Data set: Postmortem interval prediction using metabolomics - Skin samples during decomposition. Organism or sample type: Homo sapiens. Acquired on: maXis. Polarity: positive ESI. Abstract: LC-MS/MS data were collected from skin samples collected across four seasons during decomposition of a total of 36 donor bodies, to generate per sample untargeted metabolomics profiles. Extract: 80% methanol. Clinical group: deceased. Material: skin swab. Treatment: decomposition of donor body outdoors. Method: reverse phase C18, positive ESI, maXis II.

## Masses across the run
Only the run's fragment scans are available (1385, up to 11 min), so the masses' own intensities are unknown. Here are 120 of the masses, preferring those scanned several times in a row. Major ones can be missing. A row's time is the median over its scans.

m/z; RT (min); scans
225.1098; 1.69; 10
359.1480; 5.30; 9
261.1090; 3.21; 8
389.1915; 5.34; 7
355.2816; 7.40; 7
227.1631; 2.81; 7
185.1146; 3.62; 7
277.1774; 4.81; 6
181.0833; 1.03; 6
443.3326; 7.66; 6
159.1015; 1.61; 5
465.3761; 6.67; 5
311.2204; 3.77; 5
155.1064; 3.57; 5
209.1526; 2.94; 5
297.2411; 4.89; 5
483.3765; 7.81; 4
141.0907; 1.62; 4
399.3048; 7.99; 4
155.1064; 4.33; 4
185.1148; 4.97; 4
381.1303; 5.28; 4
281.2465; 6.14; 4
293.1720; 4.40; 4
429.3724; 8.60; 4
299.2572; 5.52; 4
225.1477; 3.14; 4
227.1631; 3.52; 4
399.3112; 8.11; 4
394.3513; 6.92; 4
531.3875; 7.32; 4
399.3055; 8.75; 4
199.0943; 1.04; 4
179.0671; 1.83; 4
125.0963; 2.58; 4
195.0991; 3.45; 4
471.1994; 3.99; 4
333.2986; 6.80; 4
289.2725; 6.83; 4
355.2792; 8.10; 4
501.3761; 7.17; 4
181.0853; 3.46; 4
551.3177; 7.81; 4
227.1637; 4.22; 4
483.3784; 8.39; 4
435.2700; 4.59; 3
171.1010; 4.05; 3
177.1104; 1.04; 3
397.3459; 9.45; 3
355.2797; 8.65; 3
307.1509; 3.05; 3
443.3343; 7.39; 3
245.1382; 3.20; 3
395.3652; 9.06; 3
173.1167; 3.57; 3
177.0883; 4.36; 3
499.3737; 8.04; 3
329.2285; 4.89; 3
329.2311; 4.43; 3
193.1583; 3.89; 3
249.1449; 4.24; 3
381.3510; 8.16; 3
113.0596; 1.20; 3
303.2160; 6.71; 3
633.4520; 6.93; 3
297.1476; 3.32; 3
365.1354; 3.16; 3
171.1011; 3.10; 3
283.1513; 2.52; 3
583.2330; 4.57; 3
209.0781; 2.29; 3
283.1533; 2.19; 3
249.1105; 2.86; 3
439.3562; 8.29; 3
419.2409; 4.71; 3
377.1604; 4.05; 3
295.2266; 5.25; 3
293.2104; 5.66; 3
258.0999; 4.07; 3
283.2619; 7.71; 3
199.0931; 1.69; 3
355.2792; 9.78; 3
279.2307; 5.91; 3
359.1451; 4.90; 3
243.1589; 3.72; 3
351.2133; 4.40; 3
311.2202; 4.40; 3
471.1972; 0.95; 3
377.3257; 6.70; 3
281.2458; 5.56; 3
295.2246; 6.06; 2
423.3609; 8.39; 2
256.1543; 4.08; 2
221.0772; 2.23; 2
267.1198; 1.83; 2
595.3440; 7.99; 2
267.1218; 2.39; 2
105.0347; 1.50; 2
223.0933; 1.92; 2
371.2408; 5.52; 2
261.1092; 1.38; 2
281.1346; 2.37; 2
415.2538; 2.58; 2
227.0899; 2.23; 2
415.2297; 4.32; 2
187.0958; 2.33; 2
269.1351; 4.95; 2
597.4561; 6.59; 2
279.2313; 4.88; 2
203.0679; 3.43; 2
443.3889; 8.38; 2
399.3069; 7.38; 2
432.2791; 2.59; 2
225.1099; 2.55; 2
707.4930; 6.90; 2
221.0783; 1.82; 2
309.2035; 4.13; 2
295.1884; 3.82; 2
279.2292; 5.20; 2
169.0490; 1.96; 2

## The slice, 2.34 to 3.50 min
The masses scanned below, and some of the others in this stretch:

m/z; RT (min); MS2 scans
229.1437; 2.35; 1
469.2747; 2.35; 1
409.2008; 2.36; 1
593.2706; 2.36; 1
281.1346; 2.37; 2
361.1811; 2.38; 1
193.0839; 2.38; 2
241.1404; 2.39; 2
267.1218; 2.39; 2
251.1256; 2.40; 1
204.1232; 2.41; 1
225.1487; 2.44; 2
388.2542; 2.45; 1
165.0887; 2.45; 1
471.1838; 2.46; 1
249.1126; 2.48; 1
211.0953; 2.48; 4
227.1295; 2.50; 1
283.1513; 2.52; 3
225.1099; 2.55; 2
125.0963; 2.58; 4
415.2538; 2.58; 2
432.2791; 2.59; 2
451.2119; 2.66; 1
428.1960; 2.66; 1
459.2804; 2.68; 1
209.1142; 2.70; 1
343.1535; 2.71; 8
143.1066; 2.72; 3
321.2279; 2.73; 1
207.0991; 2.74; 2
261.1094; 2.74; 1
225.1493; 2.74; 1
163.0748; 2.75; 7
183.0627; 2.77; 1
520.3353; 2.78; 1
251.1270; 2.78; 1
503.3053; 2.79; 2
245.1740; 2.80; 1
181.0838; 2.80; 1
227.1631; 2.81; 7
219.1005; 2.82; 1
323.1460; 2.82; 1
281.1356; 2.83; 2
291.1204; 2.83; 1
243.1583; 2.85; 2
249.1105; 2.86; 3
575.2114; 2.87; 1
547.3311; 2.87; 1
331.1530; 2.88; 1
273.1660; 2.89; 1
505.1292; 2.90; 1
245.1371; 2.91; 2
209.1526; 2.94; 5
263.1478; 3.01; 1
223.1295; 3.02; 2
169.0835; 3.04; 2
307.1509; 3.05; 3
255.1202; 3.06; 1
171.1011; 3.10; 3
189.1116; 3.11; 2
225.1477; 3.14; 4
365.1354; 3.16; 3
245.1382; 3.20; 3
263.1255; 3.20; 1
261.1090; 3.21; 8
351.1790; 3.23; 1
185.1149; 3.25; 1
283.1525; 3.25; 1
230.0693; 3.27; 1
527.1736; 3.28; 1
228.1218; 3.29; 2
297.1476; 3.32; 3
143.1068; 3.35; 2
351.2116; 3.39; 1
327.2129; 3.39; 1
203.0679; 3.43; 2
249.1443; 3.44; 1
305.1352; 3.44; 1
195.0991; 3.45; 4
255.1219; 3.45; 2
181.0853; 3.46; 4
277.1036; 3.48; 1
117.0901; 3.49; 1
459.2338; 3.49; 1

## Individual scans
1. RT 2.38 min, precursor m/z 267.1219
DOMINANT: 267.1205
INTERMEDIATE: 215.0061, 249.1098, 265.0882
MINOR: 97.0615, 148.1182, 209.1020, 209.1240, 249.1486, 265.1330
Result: Best ion formula, uncertain: C14H19O5+. A better scan would help confirm this.

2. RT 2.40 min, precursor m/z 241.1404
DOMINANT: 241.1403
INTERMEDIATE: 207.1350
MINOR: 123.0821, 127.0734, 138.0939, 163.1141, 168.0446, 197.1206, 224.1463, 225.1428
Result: By mass alone: 123.0821 C8H11O+.

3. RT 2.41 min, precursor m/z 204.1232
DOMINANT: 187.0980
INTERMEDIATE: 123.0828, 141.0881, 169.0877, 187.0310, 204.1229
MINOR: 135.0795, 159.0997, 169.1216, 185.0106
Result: C9H18NO4+; most likely C9H14O4 as [M+NH4]+. No structure assigned. A better scan would help confirm this.
Fragment ions:
  204.1229 C9H18NO4+ precursor
  187.0980 C9H15O4+ (NH3 lost)
  169.0877 C9H13O3+ (H2O + NH3 lost)

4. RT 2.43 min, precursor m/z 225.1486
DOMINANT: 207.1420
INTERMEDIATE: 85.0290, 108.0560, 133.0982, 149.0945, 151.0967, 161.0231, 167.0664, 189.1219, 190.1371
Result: Best ion formula, uncertain: C13H21O3+.

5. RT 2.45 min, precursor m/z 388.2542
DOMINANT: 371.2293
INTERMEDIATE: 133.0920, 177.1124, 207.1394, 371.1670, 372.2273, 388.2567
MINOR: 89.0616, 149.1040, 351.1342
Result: Best ion formula, uncertain: C16H38NO9+. This ion alone may not settle the call.
Fragment ions:
  388.2567 C16H38NO9+ precursor
  371.2293 C16H35O9+ (NH3 lost)
  207.1394 C13H19O2+
  177.1124 C8H17O4+

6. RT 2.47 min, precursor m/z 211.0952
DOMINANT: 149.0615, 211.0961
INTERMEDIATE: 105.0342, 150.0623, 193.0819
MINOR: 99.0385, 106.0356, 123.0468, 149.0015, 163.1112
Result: Likely 2-(2-Hydroxyethoxy)ethyl benzoate, O=C(OCCOCCO)c1ccccc1 (C11H14O4, [M+H]+). Likely class: Benzene and substituted derivatives. A better scan would help confirm this.
Fragment ions:
  211.0961 C11H15O4+ precursor
  149.0615 C9H9O2+ (*CCOC(=O)c1ccccc1)
  105.0342 C7H5O+ benzoyl
Ranked candidates for C11H14O4 [M+H]+:
  77% 2-(2-Hydroxyethoxy)ethyl benzoate, O=C(OCCOCCO)c1ccccc1
  23% something else

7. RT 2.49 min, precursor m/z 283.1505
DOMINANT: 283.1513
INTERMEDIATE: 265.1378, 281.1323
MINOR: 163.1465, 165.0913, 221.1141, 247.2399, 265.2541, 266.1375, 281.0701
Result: Best ion formula, uncertain: C15H23O5+. A better scan would help confirm this.

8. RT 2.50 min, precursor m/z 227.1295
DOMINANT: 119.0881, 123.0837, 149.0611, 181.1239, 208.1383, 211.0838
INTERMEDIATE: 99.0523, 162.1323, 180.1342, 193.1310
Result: Losses from the precursor: CH2O2 to 181.1239.

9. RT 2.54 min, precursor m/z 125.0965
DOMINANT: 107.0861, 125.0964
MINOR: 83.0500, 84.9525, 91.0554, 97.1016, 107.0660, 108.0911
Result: The ion is C8H13O+. A better scan would help confirm this.
Fragment ions:
  125.0964 C8H13O+ precursor
  107.0861 C8H11+ (H2O lost)
  97.1016 C7H13+ (CO lost)
  91.0554 C7H7+
  83.0500 C5H7O+ (C3H6 lost)

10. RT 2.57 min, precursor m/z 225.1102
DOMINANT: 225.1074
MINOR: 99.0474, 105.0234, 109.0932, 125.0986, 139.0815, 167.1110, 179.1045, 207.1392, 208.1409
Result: Losses from the precursor: CH2O2 to 179.1045.

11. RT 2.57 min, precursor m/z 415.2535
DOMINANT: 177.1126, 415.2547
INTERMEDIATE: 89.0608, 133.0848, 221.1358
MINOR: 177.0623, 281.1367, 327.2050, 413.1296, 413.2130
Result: Likely Nonaethylene glycol, OCCOCCOCCOCCOCCOCCOCCOCCOCCO (C18H38O10, [M+H]+).
Fragment ions:
  415.2547 C18H39O10+ precursor
  327.2050 C14H31O8+ (*OCCOCCOCCOCCOCCOCCOCCO)
  177.1126 C8H17O4+ (*CCOCCOCCOCCO)
  133.0848 C6H13O3+ (*CCOCCOCCO)
  89.0608 C4H9O2+ (*CCOCCO)
Ranked candidates for C18H38O10 [M+H]+:
  82% Nonaethylene glycol, OCCOCCOCCOCCOCCOCCOCCOCCOCCO
  6% OCCOCCOCCOCC(COCCO)COCCOCCOCCO
  3% OCCOCCOCCOCCOCCOCC(O)CCC(CO)(CO)CO
  9% something else

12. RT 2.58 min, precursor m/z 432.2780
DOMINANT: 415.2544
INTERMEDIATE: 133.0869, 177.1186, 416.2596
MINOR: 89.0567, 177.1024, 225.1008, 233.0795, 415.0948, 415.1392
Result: Comes out with scan 11, and the two masses fit one molecule, C18H38O10, as [M+H]+ there and [M+NH4]+ here. The ion is then C18H42NO10+.
Fragment ions:
  415.2544 C18H39O10+ (NH3 lost)
  133.0869 C6H13O3+

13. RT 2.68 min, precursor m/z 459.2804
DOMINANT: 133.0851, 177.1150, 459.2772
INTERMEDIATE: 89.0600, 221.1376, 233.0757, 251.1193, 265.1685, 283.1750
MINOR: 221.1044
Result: Likely decaethylene glycol, OCCOCCOCCOCCOCCOCCOCCOCCOCCOCCO (C20H42O11, [M+H]+). Likely class: Organooxygen compounds.
Fragment ions:
  459.2772 C20H43O11+ precursor
  283.1750 C12H27O7+ (*OCCOCCOCCOCCOCCOCCO)
  221.1376 C10H21O5+ (*CCOCCOCCOCCOCCO)
  221.1044 C9H17O6+
  133.0851 C6H13O3+ (*CCOCCOCCO)
  89.0600 C4H9O2+ (*CCOCCO)
Ranked candidates for C20H42O11 [M+H]+:
  83% decaethylene glycol, OCCOCCOCCOCCOCCOCCOCCOCCOCCOCCO
  17% something else

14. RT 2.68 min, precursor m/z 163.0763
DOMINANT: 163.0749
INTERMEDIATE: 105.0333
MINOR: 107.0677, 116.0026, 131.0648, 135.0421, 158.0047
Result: Best ion formula, uncertain: C10H11O2+. May be an in-source fragment.
Fragment ions:
  163.0749 C10H11O2+ precursor
  105.0333 C7H5O+ (C3H6O lost)

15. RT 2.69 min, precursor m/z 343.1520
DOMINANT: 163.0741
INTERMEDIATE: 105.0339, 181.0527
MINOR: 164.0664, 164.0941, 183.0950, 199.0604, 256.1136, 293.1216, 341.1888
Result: [M+H]+ of C20H22O5; best candidate, uncertain: Di(propylene glycol) dibenzoate, CC(COCC(C)OC(=O)c1ccccc1)OC(=O)c1ccccc1.
Fragment ions:
  199.0604 C9H11O5+
  163.0741 C10H11O2+
  105.0339 C7H5O+
Ranked candidates for C20H22O5 [M+H]+:
  61% Di(propylene glycol) dibenzoate, CC(COCC(C)OC(=O)c1ccccc1)OC(=O)c1ccccc1
  6% 2-(2-benzoyloxypropoxy)propyl benzoate, CC(COC(=O)c1ccccc1)OCC(C)OC(=O)c1ccccc1
  5% 3-(3-benzoyloxypropoxy)propyl benzoate, O=C(OCCCOCCCOC(=O)c1ccccc1)c1ccccc1
  28% something else

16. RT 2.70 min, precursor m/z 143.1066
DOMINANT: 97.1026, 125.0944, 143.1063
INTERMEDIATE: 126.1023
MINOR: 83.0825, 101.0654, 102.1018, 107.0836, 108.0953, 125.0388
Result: C8H15O2+; most likely C8H14O2 as [M+H]+. No structure assigned. Likely class: Lactones.
Fragment ions:
  143.1063 C8H15O2+ precursor
  125.0944 C8H13O+ (H2O lost)
  97.1026 C7H13+ (CH2O2 lost)
Ranked candidates for C8H14O2 [M+H]+:
  29% CCCC1CCCC(=O)O1
  12% gamma-Octanolactone, CCCCC1CCC(=O)O1
  59% something else

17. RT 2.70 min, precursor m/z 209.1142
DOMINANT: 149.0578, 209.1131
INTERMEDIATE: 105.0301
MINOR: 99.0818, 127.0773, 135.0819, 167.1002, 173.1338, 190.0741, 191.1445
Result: Best ion formula, uncertain: C10H18NaO3+.
Fragment ions:
  209.1131 C10H18NaO3+ precursor
  149.0578 C7H10NaO2+ (C3H8O lost)
  135.0819 C9H11O+
  105.0301 C5H6NaO+
  99.0818 C6H11O+

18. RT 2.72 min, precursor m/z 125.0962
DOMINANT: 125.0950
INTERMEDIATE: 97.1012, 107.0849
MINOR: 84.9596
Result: The ion is C8H13O+.
Fragment ions:
  125.0950 C8H13O+ precursor
  107.0849 C8H11+ (H2O lost)
  97.1012 C7H13+ (CO lost)

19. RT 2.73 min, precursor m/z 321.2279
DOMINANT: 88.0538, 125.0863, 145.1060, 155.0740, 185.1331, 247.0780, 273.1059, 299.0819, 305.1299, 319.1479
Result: Best ion formula, uncertain: C16H33O6+. A better scan would help confirm this. Much of the strong signal is not assigned to this ion.

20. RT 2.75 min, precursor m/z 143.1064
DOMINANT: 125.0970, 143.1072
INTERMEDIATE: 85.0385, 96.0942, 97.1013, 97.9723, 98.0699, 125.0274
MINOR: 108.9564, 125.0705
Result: C8H15O2+; most likely C8H14O2 as [M+H]+. No structure assigned.
Fragment ions:
  143.1072 C8H15O2+ precursor
  125.0970 C8H13O+ (H2O lost)
  97.1013 C7H13+ (CH2O2 lost)
Ranked candidates for C8H14O2 [M+H]+:
  27% CCCC1CCCC(=O)O1
  10% 2,2,4,5-tetramethyloxolan-3-one, CC1OC(C)(C)C(=O)C1C
  10% 2,4-dimethyl-5-oxohexanal, CC(=O)C(C)CC(C)C=O
  3% gamma-Octanolactone, CCCCC1CCC(=O)O1
  50% something else

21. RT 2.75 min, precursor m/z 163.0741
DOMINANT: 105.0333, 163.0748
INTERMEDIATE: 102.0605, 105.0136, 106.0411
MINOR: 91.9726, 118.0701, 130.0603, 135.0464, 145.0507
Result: The ion is C10H11O2+. May be an in-source fragment.
Fragment ions:
  163.0748 C10H11O2+ precursor
  105.0333 C7H5O+ (C3H6O lost)

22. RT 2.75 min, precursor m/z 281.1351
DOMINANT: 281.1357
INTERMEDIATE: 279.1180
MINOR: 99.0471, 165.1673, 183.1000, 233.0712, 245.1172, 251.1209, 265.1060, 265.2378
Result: Unassigned.

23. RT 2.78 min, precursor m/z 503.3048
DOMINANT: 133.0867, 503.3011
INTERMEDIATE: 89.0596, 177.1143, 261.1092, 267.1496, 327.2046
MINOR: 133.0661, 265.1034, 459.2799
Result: Likely undecaethylene glycol, OCCOCCOCCOCCOCCOCCOCCOCCOCCOCCOCCO (C22H46O12, [M+H]+).

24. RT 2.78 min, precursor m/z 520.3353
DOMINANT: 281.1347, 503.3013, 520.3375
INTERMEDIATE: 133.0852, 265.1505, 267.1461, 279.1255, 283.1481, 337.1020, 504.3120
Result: Comes out with scan 23, and together they fit one molecule, C22H46O12, as [M+H]+ there and [M+NH4]+ here. So this ion is probably C22H50NO12+.

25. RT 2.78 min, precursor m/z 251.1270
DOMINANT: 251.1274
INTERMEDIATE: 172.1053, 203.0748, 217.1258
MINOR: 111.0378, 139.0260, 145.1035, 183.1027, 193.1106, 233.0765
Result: Not annotated.

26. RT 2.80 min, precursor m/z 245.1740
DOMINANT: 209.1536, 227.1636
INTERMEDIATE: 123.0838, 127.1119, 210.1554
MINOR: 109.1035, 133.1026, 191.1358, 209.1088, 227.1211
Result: Best ion formula, uncertain: C13H25O4+.
Fragment ions:
  227.1636 C13H23O3+ (H2O lost)
  209.1536 C13H21O2+ (2 H2O lost)
  133.1026 C10H13+
  127.1119 C8H15O+

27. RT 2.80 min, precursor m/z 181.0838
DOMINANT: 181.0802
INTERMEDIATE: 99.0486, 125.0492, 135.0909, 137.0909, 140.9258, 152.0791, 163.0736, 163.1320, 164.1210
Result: Losses from the precursor: H2O to 163.0736.

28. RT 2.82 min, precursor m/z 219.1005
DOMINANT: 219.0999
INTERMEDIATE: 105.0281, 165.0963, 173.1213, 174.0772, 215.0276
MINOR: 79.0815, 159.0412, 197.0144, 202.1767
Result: Best ion formula, uncertain: C13H15O3+. A better scan would help confirm this.

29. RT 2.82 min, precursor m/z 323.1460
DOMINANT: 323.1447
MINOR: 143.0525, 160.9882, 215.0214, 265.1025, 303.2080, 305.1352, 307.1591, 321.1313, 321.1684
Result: Losses from the precursor: H2O to 305.1352.

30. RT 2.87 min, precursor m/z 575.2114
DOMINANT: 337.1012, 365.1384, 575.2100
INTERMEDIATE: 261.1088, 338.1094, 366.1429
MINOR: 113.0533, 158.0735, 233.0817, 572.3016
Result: Best ion formula, uncertain: C27H36NaO12+. A better scan would help confirm this.
Fragment ions:
  575.2100 C27H36NaO12+ precursor
  337.1012 C18H18NaO5+
  261.1088 C13H18NaO4+
  233.0817 C13H13O4+

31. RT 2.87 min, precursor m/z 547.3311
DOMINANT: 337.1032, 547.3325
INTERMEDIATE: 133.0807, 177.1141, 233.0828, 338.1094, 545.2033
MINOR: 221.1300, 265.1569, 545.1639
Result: The ion is C24H51O13+. A better scan would help confirm this. Much of the strong signal is not assigned to this ion.

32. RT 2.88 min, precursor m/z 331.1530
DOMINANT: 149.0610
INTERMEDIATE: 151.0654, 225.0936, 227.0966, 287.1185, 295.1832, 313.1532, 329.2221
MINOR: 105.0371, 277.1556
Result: C19H23O5+; most likely C19H22O5 as [M+H]+. No structure assigned. A better scan would help confirm this.
Fragment ions:
  225.0936 C15H13O2+
  149.0610 C9H9O2+

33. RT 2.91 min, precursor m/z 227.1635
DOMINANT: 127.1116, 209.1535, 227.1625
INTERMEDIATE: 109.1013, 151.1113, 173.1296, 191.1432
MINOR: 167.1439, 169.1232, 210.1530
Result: The ion is C13H23O3+.
Fragment ions:
  227.1625 C13H23O3+ precursor
  209.1535 C13H21O2+ (H2O lost)
  191.1432 C13H19O+ (2 H2O lost)
  169.1232 C10H17O2+ (C3H6O lost)
  167.1439 C11H19O+ (C2H4O2 lost)
  151.1113 C10H15O+ (C3H8O2 lost)
  127.1116 C8H15O+
  109.1013 C8H13+

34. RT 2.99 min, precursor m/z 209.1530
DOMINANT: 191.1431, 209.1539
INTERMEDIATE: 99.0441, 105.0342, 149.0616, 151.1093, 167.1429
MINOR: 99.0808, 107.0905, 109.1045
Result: The ion is C13H21O2+.
Fragment ions:
  209.1539 C13H21O2+ precursor
  191.1431 C13H19O+ (H2O lost)
  167.1429 C11H19O+ (C2H2O lost)
  105.0342 C7H5O+
  99.0808 C6H11O+
  99.0441 C5H7O2+
Ranked candidates for C13H20O2 [M+H]+:
  50% CC(=O)C=CC12OC1(C)CCCC2(C)C
  50% something else

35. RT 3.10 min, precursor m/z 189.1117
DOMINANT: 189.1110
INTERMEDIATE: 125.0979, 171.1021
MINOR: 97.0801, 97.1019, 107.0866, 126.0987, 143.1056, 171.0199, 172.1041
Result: [M+H]+, C9H16O4, O=C(O)CCCCCCCC(=O)O, Azelaic acid [level 2] In shorthand, FA 9:1;O2.
Fragment ions:
  189.1110 C9H17O4+ precursor
  171.1021 C9H15O3+ (H2O lost)
  143.1056 C8H15O2+ (CH2O2 lost)
  125.0979 C8H13O+ (CH2O2 + H2O lost)
  107.0866 C8H11+
  97.1019 C7H13+ (C2H4O4 lost)

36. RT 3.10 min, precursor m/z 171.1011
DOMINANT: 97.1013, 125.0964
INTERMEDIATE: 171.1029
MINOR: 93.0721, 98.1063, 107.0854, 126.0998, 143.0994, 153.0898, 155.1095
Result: Comes out with scan 35, and together they fit one molecule, C9H16O4, as [M+H]+ there and [M+H-H2O]+ here. That would make the ion C9H15O3+.
Fragment ions:
  171.1029 C9H15O3+ precursor
  153.0898 C9H13O2+ (H2O lost)
  125.0964 C8H13O+ (CH2O2 lost)
  107.0854 C8H11+ (CH2O2 + H2O lost)
  97.1013 C7H13+ (C2H2O3 lost)
Ranked candidates for C9H14O3 [M+H]+:
  5% 3-butyl-3-methyloxolane-2,5-dione, CCCCC1(C)CC(=O)OC1=O
  5% 3,3,4,4-tetramethyloxane-2,6-dione, CC1(C)CC(=O)OC(=O)C1(C)C
  3% 3-methyl-3-propyloxane-2,6-dione, CCCC1(C)CCC(=O)OC1=O
  87% something else

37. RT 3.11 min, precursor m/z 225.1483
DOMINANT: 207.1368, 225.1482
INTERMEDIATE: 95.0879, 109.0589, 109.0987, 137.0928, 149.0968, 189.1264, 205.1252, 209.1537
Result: The ion is C13H21O3+.
Fragment ions:
  225.1482 C13H21O3+ precursor
  207.1368 C13H19O2+ (H2O lost)
  189.1264 C13H17O+ (2 H2O lost)
  149.0968 C10H13O+ (C3H8O2 lost)

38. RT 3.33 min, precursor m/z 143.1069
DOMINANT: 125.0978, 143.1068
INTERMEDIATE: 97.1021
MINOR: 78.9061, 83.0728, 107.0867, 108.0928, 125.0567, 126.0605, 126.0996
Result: C8H15O2+; most likely C8H14O2 as [M+H]+. No structure assigned. Likely class: Lactones.
Fragment ions:
  143.1068 C8H15O2+ precursor
  125.0978 C8H13O+ (H2O lost)
  107.0867 C8H11+ (2 H2O lost)
  97.1021 C7H13+ (CH2O2 lost)
Ranked candidates for C8H14O2 [M+H]+:
  28% CCCC1CCCC(=O)O1
  12% gamma-Octanolactone, CCCCC1CCC(=O)O1
  60% something else

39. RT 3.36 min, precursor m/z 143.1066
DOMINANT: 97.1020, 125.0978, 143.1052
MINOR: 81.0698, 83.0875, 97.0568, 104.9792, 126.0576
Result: The ion is C8H15O2+. Likely class: Lactones.
Fragment ions:
  143.1052 C8H15O2+ precursor
  125.0978 C8H13O+ (H2O lost)
  97.1020 C7H13+ (CH2O2 lost)
  81.0698 C6H9+ (C2H6O2 lost)

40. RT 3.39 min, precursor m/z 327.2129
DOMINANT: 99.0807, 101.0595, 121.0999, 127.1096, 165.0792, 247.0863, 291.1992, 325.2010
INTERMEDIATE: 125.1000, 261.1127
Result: Best ion formula, uncertain: C13H31N2O7+. This spectrum alone may not be enough to confirm it. Much of the strong signal is not assigned to this ion.

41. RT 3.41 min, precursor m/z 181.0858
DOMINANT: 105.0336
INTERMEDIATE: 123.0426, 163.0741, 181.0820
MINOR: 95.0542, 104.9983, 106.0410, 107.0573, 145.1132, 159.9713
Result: C10H13O3+; most likely C10H12O3 as [M+H]+. No structure assigned. Likely class: Benzene and substituted derivatives.
Fragment ions:
  163.0741 C10H11O2+ (H2O lost)
  123.0426 C7H7O2+ (C3H6O lost)
  105.0336 C7H5O+ (C3H8O2 lost)
Ranked candidates for C10H12O3 [M+H]+:
  28% 2-hydroxypropyl benzoate, CC(O)COC(=O)c1ccccc1
  16% 1-hydroxypropan-2-yl benzoate, CC(CO)OC(=O)c1ccccc1
  5% 3-hydroxypropyl benzoate, O=C(OCCCO)c1ccccc1
  51% something else

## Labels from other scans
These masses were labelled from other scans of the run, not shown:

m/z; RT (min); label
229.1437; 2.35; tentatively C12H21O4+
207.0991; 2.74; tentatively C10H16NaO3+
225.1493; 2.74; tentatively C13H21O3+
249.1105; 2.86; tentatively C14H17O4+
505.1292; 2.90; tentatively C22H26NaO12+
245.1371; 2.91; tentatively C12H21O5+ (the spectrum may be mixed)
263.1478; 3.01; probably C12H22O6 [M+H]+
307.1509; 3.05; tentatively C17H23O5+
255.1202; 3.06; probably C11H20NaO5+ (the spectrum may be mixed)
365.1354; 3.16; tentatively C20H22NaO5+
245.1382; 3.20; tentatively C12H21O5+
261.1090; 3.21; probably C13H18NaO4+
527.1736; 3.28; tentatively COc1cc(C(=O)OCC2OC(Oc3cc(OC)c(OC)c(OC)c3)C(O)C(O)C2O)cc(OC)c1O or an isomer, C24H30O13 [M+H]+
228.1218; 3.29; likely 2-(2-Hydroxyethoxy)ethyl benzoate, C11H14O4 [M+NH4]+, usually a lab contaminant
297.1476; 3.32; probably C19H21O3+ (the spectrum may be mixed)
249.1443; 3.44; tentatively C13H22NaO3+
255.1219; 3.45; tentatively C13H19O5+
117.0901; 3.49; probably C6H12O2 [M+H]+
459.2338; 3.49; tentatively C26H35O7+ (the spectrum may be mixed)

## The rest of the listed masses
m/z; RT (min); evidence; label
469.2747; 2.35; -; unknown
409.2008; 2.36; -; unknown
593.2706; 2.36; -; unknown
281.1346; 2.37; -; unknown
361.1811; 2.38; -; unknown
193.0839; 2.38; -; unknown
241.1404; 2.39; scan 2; unknown
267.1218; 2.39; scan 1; tentatively C14H19O5+
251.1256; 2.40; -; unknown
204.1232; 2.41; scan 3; probably C9H14O4 [M+NH4]+
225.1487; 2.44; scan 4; tentatively C13H21O3+
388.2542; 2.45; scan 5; tentatively C16H38NO9+
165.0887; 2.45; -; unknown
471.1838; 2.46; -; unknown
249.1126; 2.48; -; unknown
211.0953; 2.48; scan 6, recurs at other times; likely 2-(2-Hydroxyethoxy)ethyl benzoate, C11H14O4 [M+H]+, usually a lab contaminant (perhaps background, or a peak's tail)
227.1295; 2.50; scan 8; unknown
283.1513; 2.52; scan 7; tentatively C15H23O5+
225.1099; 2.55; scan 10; unknown
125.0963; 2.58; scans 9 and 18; probably C8H13O+
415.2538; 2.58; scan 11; likely Nonaethylene glycol, C18H38O10 [M+H]+, usually a lab contaminant
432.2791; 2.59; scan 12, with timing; probably [M+NH4]+ of the molecule that gives 415.2538 (likely Nonaethylene glycol), usually a lab contaminant
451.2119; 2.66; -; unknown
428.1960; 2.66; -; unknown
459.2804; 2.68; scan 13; likely decaethylene glycol, C20H42O11 [M+H]+, usually a lab contaminant
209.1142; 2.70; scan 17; tentatively C10H18NaO3+
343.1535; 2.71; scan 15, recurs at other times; tentatively Di(propylene glycol) dibenzoate, C20H22O5 [M+H]+, usually a lab contaminant (perhaps background, or a peak's tail)
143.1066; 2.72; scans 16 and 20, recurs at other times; probably C8H14O2 [M+H]+ (perhaps background, or a peak's tail)
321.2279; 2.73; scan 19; tentatively C16H33O6+ (the spectrum may be mixed)
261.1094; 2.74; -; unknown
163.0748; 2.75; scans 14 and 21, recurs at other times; tentatively C10H11O2+ (perhaps background, or a peak's tail)
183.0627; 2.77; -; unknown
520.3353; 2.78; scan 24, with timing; probably [M+NH4]+ of the molecule that gives 503.3053 (likely undecaethylene glycol), usually a lab contaminant
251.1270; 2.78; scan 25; unknown
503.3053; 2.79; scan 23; likely undecaethylene glycol, C22H46O12 [M+H]+, usually a lab contaminant
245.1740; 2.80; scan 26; tentatively C13H25O4+
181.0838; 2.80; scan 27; unknown
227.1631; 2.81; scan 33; C13H23O3+
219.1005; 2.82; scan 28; tentatively C13H15O3+
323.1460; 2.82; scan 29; unknown
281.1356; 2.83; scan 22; unknown
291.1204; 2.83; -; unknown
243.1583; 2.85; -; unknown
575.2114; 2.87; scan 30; tentatively C27H36NaO12+
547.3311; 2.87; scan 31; probably C24H51O13+ (the spectrum may be mixed)
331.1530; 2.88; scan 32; probably C19H22O5 [M+H]+
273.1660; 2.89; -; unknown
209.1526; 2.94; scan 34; C13H21O2+
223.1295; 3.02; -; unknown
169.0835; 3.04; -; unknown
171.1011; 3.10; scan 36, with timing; probably [M+H-H2O]+ of the molecule that gives 189.1116 (putatively Azelaic acid)
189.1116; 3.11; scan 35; putatively Azelaic acid, C9H16O4 [M+H]+
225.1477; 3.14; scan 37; C13H21O3+
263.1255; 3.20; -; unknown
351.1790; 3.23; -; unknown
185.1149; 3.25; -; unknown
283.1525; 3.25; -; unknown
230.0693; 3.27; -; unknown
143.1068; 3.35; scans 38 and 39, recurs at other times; probably C8H14O2 [M+H]+ (perhaps background, or a peak's tail)
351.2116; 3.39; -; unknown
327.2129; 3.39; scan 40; tentatively C13H31N2O7+ (the spectrum may be mixed)
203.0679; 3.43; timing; probably [M+Na]+ of the molecule that gives 181.0853 (C10H12O3)
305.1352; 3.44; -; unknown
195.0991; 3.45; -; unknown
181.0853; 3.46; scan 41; probably C10H12O3 [M+H]+
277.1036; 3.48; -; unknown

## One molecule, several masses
- At 2.58 min, 2 masses probably come from one molecule, likely Nonaethylene glycol (C18H38O10), usually a lab contaminant: 415.2538 [M+H]+ and 432.2791 [M+NH4]+.
- At 2.79 min, 2 masses probably come from one molecule, likely undecaethylene glycol (C22H46O12), usually a lab contaminant: 503.3053 [M+H]+ and 520.3353 [M+NH4]+.
- At 3.11 min, 2 masses probably come from one molecule, putatively Azelaic acid (C9H16O4): 189.1116 [M+H]+ and 171.1011 [M+H-H2O]+.
- At 3.46 min, 2 masses probably come from one molecule, C10H12O3: 181.0853 [M+H]+ and 203.0679 [M+Na]+.